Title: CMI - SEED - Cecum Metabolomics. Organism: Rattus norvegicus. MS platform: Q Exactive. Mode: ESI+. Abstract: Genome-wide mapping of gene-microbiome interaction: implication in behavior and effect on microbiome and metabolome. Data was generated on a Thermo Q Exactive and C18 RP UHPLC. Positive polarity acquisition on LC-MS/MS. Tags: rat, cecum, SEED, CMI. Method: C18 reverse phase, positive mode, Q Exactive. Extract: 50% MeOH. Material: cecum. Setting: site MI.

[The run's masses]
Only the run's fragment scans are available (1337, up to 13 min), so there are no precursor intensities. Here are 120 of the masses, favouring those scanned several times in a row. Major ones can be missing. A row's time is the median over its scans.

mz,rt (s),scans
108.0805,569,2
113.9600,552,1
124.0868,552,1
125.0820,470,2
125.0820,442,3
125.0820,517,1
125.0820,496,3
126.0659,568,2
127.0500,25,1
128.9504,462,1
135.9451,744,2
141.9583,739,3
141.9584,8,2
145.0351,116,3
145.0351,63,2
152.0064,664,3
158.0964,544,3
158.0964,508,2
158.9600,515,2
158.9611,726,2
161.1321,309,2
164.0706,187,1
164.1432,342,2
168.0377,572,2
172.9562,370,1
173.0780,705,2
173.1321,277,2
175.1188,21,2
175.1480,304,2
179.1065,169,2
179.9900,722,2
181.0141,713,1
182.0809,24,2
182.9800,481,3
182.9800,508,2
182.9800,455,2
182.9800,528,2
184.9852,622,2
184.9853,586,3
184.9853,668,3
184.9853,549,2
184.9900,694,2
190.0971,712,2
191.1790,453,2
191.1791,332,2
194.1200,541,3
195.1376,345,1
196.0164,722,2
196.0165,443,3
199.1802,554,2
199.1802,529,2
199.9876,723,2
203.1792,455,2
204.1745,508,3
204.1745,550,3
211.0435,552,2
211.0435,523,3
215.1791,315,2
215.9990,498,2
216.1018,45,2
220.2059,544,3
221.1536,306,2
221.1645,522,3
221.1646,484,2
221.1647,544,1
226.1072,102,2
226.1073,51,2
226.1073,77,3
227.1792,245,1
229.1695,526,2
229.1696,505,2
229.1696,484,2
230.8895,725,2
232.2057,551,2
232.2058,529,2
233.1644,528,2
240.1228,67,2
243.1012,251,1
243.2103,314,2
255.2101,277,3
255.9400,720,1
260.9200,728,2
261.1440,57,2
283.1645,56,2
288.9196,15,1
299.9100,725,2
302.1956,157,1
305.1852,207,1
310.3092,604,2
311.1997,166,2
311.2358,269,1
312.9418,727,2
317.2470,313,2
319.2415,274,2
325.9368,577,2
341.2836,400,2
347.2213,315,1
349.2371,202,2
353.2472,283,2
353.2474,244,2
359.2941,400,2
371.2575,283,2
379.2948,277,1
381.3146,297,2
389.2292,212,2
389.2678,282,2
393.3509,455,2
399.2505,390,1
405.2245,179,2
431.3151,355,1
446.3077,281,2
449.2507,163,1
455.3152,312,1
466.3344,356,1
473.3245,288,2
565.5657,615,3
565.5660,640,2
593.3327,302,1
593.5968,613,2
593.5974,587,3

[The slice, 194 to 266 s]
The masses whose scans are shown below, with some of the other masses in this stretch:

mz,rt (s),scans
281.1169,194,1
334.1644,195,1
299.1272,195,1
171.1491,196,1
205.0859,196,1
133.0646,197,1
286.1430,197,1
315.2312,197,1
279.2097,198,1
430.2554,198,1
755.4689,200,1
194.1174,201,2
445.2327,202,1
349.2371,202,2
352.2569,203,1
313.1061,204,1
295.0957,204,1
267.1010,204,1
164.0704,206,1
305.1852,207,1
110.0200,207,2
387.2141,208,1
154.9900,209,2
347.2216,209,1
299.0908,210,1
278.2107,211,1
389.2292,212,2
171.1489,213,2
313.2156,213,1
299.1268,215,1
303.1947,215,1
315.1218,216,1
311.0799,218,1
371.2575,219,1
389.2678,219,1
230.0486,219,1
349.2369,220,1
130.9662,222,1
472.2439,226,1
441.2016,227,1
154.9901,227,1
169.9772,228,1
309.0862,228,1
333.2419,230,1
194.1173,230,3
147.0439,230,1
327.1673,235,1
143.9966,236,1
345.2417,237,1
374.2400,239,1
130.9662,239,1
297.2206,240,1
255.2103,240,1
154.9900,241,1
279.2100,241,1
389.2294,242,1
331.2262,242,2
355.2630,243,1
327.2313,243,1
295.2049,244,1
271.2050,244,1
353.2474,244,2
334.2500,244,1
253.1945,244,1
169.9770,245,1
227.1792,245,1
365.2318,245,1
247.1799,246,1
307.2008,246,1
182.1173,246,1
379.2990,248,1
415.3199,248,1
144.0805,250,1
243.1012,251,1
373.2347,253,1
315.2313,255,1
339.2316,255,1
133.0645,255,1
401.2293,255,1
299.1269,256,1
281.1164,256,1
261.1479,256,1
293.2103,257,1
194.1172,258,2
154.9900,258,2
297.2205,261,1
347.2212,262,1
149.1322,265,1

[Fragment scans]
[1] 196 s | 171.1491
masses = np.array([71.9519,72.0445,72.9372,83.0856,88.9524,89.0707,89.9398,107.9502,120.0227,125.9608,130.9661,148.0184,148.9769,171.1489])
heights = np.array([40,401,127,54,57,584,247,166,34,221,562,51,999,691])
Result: Best ion formula, uncertain: C9H19N2O+. Much of the strong signal is not assigned to this ion.

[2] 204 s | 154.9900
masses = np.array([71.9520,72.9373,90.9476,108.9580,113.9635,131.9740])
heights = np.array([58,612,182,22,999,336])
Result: Likely inorganic or metal-containing ion. Estimated probability 0.80.

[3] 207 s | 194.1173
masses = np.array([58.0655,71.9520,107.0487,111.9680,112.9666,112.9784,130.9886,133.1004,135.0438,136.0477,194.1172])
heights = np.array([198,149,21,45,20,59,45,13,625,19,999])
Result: Likely formula C11H16NO2 ([M]+, ion C11H16NO2+). Estimated probability 0.81.
Peaks:
m/z 194.1172 C11H16NO2+ (precursor)
m/z 135.0438 C8H7O2+ (loss of C3H9N)
m/z 58.0655 C3H8N+
Ranked candidates for C11H16NO2 [M]+:
(4-carboxyphenyl)methyl-trimethylazanium, C[N+](C)(C)Cc1ccc(C(=O)O)cc1: 48%
(3-carboxyphenyl)methyl-trimethylazanium, C[N+](C)(C)Cc1cccc(C(=O)O)c1: 3%
not listed: 49%

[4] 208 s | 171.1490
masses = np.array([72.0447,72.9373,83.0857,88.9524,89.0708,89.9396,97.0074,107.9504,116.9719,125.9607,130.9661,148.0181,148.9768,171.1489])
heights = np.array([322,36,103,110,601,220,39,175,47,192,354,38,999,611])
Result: Best ion formula, uncertain: C9H19N2O+. Much of the strong signal is not assigned to this ion.

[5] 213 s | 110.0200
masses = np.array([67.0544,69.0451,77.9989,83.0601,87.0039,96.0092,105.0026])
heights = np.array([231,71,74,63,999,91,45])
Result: Likely inorganic or metal-containing ion. A better scan would help confirm this. Estimated probability 0.90.

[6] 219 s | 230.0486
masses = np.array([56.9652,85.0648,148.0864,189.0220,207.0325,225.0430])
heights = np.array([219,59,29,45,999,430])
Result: Likely siloxane background ion. Estimated probability 0.95.

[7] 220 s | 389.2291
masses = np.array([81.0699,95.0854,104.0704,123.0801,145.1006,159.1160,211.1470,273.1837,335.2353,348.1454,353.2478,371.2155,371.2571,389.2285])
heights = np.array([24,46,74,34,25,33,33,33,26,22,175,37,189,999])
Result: Best ion formula, uncertain: C21H34NaO5+. A better scan would help confirm this.

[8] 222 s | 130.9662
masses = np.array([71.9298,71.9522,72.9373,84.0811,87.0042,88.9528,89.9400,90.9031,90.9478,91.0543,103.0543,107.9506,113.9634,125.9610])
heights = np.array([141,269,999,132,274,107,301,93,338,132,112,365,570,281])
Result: Likely inorganic or metal-containing ion. Estimated probability 0.80.

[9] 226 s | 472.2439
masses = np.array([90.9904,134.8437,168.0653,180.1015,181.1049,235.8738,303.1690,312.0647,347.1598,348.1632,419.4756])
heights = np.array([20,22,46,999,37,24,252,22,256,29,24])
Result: Best ion formula, uncertain: C25H34N3O6+. Another ion of the same compound would help confirm this. Estimated probability 0.51.
Peaks:
m/z 347.1598 C18H23N2O5+
m/z 303.1690 C17H23N2O3+
m/z 180.1015 C10H14NO2+
m/z 168.0653 C8H10NO3+

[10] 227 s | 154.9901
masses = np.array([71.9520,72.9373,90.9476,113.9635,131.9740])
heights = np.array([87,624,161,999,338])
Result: Likely inorganic or metal-containing ion. Estimated probability 0.80.

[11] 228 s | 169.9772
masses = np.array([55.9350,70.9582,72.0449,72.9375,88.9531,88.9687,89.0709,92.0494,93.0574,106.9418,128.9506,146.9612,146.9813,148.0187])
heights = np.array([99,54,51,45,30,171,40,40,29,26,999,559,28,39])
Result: Likely inorganic or metal-containing ion. Estimated probability 0.80.

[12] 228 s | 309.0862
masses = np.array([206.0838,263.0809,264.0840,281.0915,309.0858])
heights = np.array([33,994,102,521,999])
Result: [M+H]+ of C17H12N2O4, probably Flazin, O=C(O)c1cc2c([nH]c3ccccc32)c(-c2ccc(CO)o2)n1. Estimated probability 0.75.
Peaks:
m/z 309.0858 C17H13N2O4+ (precursor)
m/z 281.0915 C16H13N2O3+ (loss of CO)
m/z 263.0809 C16H11N2O2+ (loss of CH2O2)
Ranked candidates for C17H12N2O4 [M+H]+:
Flazin, O=C(O)c1cc2c([nH]c3ccccc32)c(-c2ccc(CO)o2)n1: 75%
not listed: 25%

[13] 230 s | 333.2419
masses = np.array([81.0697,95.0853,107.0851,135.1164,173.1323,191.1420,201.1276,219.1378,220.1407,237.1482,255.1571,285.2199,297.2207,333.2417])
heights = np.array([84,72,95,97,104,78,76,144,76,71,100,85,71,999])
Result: Likely formula C21H32O3 ([M+H]+, ion C21H33O3+). Estimated probability 0.80. Class: Steroids and steroid derivatives.
Peaks:
m/z 333.2417 C21H33O3+ (precursor)
m/z 297.2207 C21H29O+ (loss of 2 H2O)
m/z 285.2199 C20H29O+ (loss of CH4O2)
m/z 237.1482 C14H21O3+ (loss of C7H12)
m/z 219.1378 C14H19O2+
m/z 201.1276 C14H17O+
m/z 191.1420 C13H19O+
m/z 173.1323 C13H17+
m/z 135.1164 C10H15+
m/z 107.0851 C8H11+
m/z 95.0853 C7H11+
m/z 81.0697 C6H9+
Ranked candidates for C21H32O3 [M+H]+:
CC1=C2CCC3C(CCC4(C)C3CCC4(C)O)C2(CO)CCC1=O: 8%
5beta-dihydrodeoxycorticosterone, CC12CCC(=O)CC1CCC1C2CCC2(C)C(C(=O)CO)CCC12: 6%
Alfaxalone, CC(=O)C1CCC2C3CCC4CC(O)CCC4(C)C3C(=O)CC12C: 3%
not listed: 83%

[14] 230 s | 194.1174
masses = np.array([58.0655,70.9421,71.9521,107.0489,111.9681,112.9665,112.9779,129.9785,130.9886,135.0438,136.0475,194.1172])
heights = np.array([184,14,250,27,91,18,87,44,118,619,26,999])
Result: Likely formula C11H16NO2 ([M]+, ion C11H16NO2+). Estimated probability 0.81.
Peaks:
m/z 194.1172 C11H16NO2+ (precursor)
m/z 135.0438 C8H7O2+ (loss of C3H9N)
m/z 107.0489 C7H7O+ (loss of C4H9NO)
m/z 58.0655 C3H8N+
Ranked candidates for C11H16NO2 [M]+:
(4-carboxyphenyl)methyl-trimethylazanium, C[N+](C)(C)Cc1ccc(C(=O)O)cc1: 48%
(3-carboxyphenyl)methyl-trimethylazanium, C[N+](C)(C)Cc1cccc(C(=O)O)c1: 3%
not listed: 49%

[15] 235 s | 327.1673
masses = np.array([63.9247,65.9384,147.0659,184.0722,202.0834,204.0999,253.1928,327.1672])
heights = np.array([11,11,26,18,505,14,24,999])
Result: Likely formula C17H24N2O3 ([M+Na]+, ion C17H24N2NaO3+). A better scan would help confirm this. Estimated probability 0.75.
Peaks:
m/z 327.1672 C17H24N2NaO3+ (precursor)
m/z 202.0834 C10H13NNaO2+

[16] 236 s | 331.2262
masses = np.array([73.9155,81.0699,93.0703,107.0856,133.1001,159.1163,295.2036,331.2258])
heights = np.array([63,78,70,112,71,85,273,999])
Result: Composition C21H31O3+; not identified further. Estimated probability 0.99. Class: Steroids and steroid derivatives.
Peaks:
m/z 331.2258 C21H31O3+ (precursor)
m/z 159.1163 C12H15+
m/z 133.1001 C10H13+
m/z 107.0856 C8H11+
m/z 93.0703 C7H9+
m/z 81.0699 C6H9+

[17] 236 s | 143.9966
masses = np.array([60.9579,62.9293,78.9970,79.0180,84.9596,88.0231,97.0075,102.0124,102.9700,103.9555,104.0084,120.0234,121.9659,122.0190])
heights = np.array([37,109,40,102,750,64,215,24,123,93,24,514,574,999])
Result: Likely inorganic or metal-containing ion. A better scan would help confirm this. Estimated probability 0.78.

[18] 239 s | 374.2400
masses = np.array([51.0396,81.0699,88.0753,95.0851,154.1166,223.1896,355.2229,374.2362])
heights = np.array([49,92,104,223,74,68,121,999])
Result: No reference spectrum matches. No confident formula. Fragments with one fitting formula: 95.0851 C7H11+, 88.0753 C4H10NO+, 81.0699 C6H9+.

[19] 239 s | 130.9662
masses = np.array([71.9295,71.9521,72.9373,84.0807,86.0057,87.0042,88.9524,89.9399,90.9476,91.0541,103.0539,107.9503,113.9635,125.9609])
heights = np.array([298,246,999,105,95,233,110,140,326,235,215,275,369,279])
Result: Likely inorganic or metal-containing ion. Estimated probability 0.80.

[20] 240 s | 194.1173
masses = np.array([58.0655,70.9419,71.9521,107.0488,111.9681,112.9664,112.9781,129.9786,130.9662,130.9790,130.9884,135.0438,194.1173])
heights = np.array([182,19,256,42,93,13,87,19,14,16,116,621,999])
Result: Likely formula C11H16NO2 ([M]+, ion C11H16NO2+). Estimated probability 0.81.
Peaks:
m/z 194.1173 C11H16NO2+ (precursor)
m/z 135.0438 C8H7O2+ (loss of C3H9N)
m/z 107.0488 C7H7O+ (loss of C4H9NO)
m/z 58.0655 C3H8N+
Ranked candidates for C11H16NO2 [M]+:
(4-carboxyphenyl)methyl-trimethylazanium, C[N+](C)(C)Cc1ccc(C(=O)O)cc1: 48%
(3-carboxyphenyl)methyl-trimethylazanium, C[N+](C)(C)Cc1cccc(C(=O)O)c1: 3%
not listed: 49%

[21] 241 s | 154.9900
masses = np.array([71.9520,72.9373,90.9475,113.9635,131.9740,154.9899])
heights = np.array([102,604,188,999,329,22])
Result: Likely inorganic or metal-containing ion. Estimated probability 0.80.

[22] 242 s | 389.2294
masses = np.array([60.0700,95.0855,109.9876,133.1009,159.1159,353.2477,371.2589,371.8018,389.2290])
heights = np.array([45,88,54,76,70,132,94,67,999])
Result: Best ion formula, uncertain: C21H34NaO5+. A better scan would help confirm this.

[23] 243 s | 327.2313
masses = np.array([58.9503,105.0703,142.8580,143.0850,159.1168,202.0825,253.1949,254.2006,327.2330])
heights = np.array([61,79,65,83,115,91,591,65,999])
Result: Composition C22H31O2+; not identified further. Estimated probability 1.00.
Peaks:
m/z 327.2330 C22H31O2+ (precursor)
m/z 253.1949 C19H25+ (loss of C3H6O2)
m/z 159.1168 C12H15+
m/z 143.0850 C11H11+
m/z 105.0703 C8H9+

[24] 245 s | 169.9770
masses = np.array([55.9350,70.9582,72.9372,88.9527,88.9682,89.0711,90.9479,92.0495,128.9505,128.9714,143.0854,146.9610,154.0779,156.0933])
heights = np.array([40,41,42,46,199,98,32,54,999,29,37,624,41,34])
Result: Likely inorganic or metal-containing ion. Estimated probability 0.80.

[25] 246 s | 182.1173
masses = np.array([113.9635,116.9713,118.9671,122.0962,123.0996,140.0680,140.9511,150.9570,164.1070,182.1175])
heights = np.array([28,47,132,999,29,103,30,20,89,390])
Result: Likely formula C10H15NO2 ([M+H]+, ion C10H16NO2+). A better scan would help confirm this. Estimated probability 0.91.
Peaks:
m/z 182.1175 C10H16NO2+ (precursor)
m/z 164.1070 C10H14NO+ (loss of H2O)
m/z 122.0962 C8H12N+ (loss of C2H4O2)

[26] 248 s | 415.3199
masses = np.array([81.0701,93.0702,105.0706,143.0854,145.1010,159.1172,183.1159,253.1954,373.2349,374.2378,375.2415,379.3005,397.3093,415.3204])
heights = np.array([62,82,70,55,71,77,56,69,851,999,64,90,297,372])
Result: Composition C27H43O3+; not identified further. Much of the strong signal is not assigned to this ion.

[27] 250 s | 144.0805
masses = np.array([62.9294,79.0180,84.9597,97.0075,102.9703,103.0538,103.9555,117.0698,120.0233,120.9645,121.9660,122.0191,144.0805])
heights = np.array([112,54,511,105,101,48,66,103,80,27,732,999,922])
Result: Best ion formula, uncertain: C10H10N+. This spectrum alone may not be enough to confirm it. Much of the strong signal is not assigned to this ion.

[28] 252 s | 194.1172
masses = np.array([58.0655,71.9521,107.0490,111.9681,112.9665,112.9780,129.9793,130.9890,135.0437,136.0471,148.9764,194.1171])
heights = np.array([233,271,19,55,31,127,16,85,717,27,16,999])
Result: Likely formula C11H16NO2 ([M]+, ion C11H16NO2+). Estimated probability 0.81.
Peaks:
m/z 194.1171 C11H16NO2+ (precursor)
m/z 135.0437 C8H7O2+ (loss of C3H9N)
m/z 58.0655 C3H8N+
Ranked candidates for C11H16NO2 [M]+:
(4-carboxyphenyl)methyl-trimethylazanium, C[N+](C)(C)Cc1ccc(C(=O)O)cc1: 48%
(3-carboxyphenyl)methyl-trimethylazanium, C[N+](C)(C)Cc1cccc(C(=O)O)c1: 3%
not listed: 49%

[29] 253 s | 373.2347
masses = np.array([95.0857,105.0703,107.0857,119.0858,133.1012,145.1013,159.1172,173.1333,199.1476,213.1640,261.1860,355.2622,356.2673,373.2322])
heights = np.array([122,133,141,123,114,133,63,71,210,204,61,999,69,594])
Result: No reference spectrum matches. No confident formula. Fragments with one fitting formula: 159.1172 C12H15+, 145.1013 C11H13+, 133.1012 C10H13+, 119.0858 C9H11+, 107.0857 C8H11+, 105.0703 C8H9+, 95.0857 C7H11+.

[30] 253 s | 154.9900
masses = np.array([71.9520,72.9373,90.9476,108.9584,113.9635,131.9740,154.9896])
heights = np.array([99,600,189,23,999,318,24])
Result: Likely inorganic or metal-containing ion. Estimated probability 0.80.

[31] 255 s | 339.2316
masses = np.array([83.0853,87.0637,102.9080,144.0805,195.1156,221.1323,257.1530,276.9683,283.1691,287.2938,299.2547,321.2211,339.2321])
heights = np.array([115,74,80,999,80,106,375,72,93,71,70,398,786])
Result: Best ion formula, uncertain: C23H31O2+. A better scan would help confirm this.

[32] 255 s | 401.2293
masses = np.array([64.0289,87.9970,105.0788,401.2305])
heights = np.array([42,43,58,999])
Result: Best ion formula, uncertain: C22H34NaO5+.

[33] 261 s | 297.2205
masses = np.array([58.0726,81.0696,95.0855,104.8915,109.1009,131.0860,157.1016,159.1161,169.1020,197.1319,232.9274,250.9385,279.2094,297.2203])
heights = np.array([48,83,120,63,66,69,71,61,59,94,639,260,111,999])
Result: Composition C21H29O+; not identified further.

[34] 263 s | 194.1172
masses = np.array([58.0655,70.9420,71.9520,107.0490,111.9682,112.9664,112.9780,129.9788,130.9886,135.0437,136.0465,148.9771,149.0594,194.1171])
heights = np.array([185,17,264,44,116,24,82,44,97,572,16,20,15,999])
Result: Likely formula C11H16NO2 ([M]+, ion C11H16NO2+). Estimated probability 0.81.
Peaks:
m/z 194.1171 C11H16NO2+ (precursor)
m/z 135.0437 C8H7O2+ (loss of C3H9N)
m/z 107.0490 C7H7O+ (loss of C4H9NO)
m/z 58.0655 C3H8N+
Ranked candidates for C11H16NO2 [M]+:
(4-carboxyphenyl)methyl-trimethylazanium, C[N+](C)(C)Cc1ccc(C(=O)O)cc1: 48%
(3-carboxyphenyl)methyl-trimethylazanium, C[N+](C)(C)Cc1cccc(C(=O)O)c1: 3%
not listed: 49%

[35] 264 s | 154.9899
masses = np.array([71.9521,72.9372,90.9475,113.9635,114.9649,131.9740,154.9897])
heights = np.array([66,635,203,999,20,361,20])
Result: Likely inorganic or metal-containing ion. Estimated probability 0.80.

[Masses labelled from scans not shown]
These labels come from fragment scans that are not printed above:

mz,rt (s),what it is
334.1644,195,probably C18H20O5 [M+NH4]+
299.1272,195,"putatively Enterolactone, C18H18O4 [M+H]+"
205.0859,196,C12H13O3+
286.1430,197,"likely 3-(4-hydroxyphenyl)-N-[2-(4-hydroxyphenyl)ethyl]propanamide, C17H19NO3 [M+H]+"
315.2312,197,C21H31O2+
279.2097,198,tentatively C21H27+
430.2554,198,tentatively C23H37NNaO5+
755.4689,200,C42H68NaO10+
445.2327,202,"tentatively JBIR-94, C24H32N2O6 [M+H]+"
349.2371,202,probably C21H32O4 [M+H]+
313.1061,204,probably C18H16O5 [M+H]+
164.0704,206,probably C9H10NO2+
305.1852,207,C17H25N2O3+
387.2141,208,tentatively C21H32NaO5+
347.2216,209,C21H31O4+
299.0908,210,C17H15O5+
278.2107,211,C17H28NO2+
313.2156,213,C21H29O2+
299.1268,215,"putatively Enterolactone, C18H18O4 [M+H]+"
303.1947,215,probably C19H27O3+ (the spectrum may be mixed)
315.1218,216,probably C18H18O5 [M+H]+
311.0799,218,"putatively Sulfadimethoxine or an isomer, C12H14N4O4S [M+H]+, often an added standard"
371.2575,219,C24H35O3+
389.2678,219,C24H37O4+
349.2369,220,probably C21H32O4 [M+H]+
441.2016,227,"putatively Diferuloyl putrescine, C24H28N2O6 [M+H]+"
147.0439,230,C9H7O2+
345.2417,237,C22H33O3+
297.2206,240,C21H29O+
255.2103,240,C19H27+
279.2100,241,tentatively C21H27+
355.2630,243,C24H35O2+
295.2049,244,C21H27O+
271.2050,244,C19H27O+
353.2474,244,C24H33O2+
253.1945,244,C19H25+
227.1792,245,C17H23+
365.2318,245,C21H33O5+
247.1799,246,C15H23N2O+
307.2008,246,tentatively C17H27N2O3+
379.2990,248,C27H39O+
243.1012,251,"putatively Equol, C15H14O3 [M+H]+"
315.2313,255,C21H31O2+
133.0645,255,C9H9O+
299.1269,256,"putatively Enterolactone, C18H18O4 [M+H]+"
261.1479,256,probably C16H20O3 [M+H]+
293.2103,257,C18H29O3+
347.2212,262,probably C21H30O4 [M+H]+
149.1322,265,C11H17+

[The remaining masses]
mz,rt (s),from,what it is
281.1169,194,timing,probably [M+H-H2O]+ of the molecule that gives 299.1272 (putatively Enterolactone)
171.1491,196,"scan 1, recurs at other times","tentatively C9H19N2O+ (the spectrum may be mixed) (perhaps background, or a peak's tail)"
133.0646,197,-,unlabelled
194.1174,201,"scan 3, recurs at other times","probably C11H16NO2 [M]+ (perhaps background, or a peak's tail)"
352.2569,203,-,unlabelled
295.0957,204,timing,probably [M+H-H2O]+ of the molecule that gives 313.1061 (C18H16O5)
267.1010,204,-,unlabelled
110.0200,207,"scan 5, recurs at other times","probably an inorganic or metal-containing ion (perhaps background, or a peak's tail)"
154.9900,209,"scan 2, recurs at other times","probably an inorganic or metal-containing ion (perhaps background, or a peak's tail)"
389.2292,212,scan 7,tentatively C21H34NaO5+
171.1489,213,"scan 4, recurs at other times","tentatively C9H19N2O+ (the spectrum may be mixed) (perhaps background, or a peak's tail)"
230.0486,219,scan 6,probably a siloxane background ion
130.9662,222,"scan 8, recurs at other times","probably an inorganic or metal-containing ion (perhaps background, or a peak's tail)"
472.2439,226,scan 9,tentatively C25H34N3O6+
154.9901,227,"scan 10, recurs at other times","probably an inorganic or metal-containing ion (perhaps background, or a peak's tail)"
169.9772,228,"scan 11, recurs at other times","probably an inorganic or metal-containing ion (perhaps background, or a peak's tail)"
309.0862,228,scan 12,"likely Flazin, C17H12N2O4 [M+H]+"
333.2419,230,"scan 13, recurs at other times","probably C21H32O3 [M+H]+ (perhaps background, or a peak's tail)"
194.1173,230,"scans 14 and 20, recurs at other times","probably C11H16NO2 [M]+ (perhaps background, or a peak's tail)"
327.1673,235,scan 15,probably C17H24N2O3 [M+Na]+
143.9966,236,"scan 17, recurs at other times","probably an inorganic or metal-containing ion (perhaps background, or a peak's tail)"
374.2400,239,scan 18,unlabelled
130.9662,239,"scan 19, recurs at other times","probably an inorganic or metal-containing ion (perhaps background, or a peak's tail)"
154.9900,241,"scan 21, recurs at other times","probably an inorganic or metal-containing ion (perhaps background, or a peak's tail)"
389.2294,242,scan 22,tentatively C21H34NaO5+
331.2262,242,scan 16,C21H31O3+
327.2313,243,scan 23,C22H31O2+
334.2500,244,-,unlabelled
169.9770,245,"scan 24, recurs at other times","probably an inorganic or metal-containing ion (perhaps background, or a peak's tail)"
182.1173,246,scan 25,probably C10H15NO2 [M+H]+
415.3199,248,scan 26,probably C27H43O3+ (the spectrum may be mixed)
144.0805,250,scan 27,tentatively C10H10N+ (the spectrum may be mixed)
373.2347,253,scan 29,unlabelled
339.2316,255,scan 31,tentatively C23H31O2+
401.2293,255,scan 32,tentatively C22H34NaO5+
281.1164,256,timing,probably [M+H-H2O]+ of the molecule that gives 299.1269 (putatively Enterolactone)
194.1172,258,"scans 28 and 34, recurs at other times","probably C11H16NO2 [M]+ (perhaps background, or a peak's tail)"
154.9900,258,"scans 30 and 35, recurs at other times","probably an inorganic or metal-containing ion (perhaps background, or a peak's tail)"
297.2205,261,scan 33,probably C21H29O+

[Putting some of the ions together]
- At 195 s, 2 masses probably come from one molecule, putatively Enterolactone (C18H18O4): 299.1272 [M+H]+ and 281.1169 [M+H-H2O]+.
- At 204 s, 2 masses probably come from one molecule, C18H16O5: 313.1061 [M+H]+ and 295.0957 [M+H-H2O]+.
- At 256 s, 2 masses probably come from one molecule, putatively Enterolactone (C18H18O4): 299.1269 [M+H]+ and 281.1164 [M+H-H2O]+.